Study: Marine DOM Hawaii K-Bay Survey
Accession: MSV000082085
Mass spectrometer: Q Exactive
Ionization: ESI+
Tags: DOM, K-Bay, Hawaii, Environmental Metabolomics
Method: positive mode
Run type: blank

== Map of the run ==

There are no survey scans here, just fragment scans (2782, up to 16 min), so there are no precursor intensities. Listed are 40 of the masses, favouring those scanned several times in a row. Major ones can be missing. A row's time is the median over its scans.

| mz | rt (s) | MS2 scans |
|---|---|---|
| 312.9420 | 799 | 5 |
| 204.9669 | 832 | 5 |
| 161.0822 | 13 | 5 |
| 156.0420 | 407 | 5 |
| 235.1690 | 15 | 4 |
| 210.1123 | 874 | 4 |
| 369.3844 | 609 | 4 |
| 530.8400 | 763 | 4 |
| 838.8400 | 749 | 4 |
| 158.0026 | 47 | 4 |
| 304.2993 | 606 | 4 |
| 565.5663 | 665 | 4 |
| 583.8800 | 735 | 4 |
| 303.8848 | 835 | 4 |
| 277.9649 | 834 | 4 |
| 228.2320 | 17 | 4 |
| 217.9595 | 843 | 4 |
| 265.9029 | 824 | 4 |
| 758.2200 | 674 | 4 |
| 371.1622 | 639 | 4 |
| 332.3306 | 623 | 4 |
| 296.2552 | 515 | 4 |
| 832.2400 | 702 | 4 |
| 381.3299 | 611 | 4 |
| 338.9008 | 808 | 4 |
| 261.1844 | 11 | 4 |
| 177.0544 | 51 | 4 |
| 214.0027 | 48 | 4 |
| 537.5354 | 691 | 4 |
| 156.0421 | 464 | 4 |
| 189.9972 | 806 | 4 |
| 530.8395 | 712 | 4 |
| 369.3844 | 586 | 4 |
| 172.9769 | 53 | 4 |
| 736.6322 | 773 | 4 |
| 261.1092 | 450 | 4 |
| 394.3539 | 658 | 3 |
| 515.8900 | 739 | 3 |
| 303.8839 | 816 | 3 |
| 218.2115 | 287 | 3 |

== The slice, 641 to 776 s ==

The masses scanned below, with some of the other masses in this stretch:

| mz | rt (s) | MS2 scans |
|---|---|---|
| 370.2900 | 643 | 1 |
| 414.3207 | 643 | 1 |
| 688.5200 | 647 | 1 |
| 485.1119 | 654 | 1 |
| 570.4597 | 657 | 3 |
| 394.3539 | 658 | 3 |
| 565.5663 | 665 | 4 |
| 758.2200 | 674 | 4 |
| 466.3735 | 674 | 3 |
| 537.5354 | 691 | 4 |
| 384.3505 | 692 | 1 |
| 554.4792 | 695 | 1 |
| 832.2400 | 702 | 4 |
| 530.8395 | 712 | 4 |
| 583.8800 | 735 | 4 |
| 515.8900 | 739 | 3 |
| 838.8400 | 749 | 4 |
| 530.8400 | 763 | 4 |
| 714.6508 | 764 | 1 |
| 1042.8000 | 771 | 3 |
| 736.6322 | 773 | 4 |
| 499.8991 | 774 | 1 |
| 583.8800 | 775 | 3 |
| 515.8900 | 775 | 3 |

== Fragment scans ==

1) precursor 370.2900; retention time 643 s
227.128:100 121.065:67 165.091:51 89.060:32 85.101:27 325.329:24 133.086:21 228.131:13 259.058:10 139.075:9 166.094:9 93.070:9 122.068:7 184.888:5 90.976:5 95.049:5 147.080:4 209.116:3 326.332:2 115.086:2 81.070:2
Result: No annotation.

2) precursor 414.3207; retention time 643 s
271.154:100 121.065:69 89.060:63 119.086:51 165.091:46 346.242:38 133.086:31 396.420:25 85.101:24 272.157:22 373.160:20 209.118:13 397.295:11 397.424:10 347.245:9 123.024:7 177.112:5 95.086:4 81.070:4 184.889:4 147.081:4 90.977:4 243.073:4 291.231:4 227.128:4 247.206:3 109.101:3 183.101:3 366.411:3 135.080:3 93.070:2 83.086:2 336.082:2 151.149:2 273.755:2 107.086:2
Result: Ion C23H44NO5+, likely [M+NH4]+ of C23H40O5; structure open. Estimated probability 0.93.
Ranked candidates for C23H40O5 [M+NH4]+:
  nonoxynol 4, CCCCCCCCCc1ccc(OCCOCCOCCOCCO)cc1 (0.08)
  CCCCCCC(C)(C)c1ccc(OCCOCCOCCOCCO)cc1 (0.05)
  not listed (0.87)

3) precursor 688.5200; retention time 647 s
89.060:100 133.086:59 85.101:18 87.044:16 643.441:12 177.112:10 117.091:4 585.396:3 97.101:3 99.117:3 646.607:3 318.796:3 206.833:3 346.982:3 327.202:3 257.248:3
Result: Ion C34H74NO12+, likely [M+NH4]+ of C34H70O12; structure open. Estimated probability 0.97. Likely class: Organooxygen compounds.
Ranked candidates for C34H70O12 [M+NH4]+:
  CCCCCCCCCCCCOCCOCCOCCOCCOCCOCCOCCOCCOCCOCCOCCO (0.46)
  CCCCCCCCCCOCC(C)OCC(C)OCCOCCOCCOCCOCCOCCOCCOCCOCCO (in silico) (0.06)
  not listed (0.48)

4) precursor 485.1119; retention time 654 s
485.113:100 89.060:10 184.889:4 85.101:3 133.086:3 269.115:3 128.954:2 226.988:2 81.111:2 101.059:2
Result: Composition C23H21F3N2NaO3S+; not identified further. This ion alone may not settle the call. Estimated probability 0.92.

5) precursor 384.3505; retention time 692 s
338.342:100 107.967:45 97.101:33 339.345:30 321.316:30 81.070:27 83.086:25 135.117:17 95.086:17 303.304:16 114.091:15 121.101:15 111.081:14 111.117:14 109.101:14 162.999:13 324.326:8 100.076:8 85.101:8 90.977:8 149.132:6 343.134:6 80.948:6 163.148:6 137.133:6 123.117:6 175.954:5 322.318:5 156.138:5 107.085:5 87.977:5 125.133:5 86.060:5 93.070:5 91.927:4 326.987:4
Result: Ion C23H46NO3+, likely [M+H]+ of C23H45NO3; structure open. Estimated probability 0.94.
Ranked candidates for C23H45NO3 [M+H]+:
  23-amino-23-oxotricosanoic acid, NC(=O)CCCCCCCCCCCCCCCCCCCCCC(=O)O (0.09)
  2-amino-8-oxotricosanoic acid, CCCCCCCCCCCCCCCC(=O)CCCCCC(N)C(=O)O (0.05)
  not listed (0.86)

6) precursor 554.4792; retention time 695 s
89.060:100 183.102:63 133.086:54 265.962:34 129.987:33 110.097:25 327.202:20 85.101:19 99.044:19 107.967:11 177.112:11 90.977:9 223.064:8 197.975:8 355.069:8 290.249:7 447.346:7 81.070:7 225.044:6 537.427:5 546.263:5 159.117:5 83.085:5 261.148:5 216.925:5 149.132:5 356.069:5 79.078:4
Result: Unassigned.

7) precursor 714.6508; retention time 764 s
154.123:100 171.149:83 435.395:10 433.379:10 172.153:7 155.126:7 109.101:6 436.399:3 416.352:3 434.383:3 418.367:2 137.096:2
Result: Ranked ion formulas (unconfirmed): C45H84N3O3+ 0.11.

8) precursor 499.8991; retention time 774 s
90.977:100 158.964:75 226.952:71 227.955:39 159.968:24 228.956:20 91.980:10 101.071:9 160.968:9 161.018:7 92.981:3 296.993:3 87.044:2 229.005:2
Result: Reads as inorganic or metal-containing ion. Estimated probability 0.80.

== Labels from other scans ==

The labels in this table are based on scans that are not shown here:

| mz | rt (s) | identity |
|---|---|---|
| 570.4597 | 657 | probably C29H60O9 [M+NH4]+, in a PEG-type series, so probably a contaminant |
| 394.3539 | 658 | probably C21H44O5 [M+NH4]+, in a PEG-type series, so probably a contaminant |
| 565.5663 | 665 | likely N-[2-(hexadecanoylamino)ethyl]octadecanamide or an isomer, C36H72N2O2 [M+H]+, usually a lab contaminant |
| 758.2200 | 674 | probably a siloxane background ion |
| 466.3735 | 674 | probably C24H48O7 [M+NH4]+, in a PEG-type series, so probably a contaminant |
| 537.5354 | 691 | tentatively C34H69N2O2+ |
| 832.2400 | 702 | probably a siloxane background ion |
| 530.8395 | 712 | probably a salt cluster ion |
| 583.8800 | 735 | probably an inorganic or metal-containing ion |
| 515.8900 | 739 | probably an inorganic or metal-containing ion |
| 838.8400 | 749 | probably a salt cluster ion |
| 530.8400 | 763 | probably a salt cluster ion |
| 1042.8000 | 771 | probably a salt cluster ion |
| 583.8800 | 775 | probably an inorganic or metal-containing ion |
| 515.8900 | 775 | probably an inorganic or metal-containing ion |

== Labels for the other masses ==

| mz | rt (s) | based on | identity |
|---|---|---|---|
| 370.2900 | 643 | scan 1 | unknown |
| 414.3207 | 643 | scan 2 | probably C23H40O5 [M+NH4]+, in a PEG-type series, so probably a contaminant |
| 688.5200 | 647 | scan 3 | probably C34H70O12 [M+NH4]+, in a PEG-type series, so probably a contaminant |
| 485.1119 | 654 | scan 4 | probably C23H21F3N2NaO3S+ |
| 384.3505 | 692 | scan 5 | probably C23H45NO3 [M+H]+ |
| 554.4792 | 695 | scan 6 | unknown |
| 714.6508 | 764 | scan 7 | unknown |
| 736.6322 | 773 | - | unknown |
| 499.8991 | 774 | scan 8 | probably an inorganic or metal-containing ion |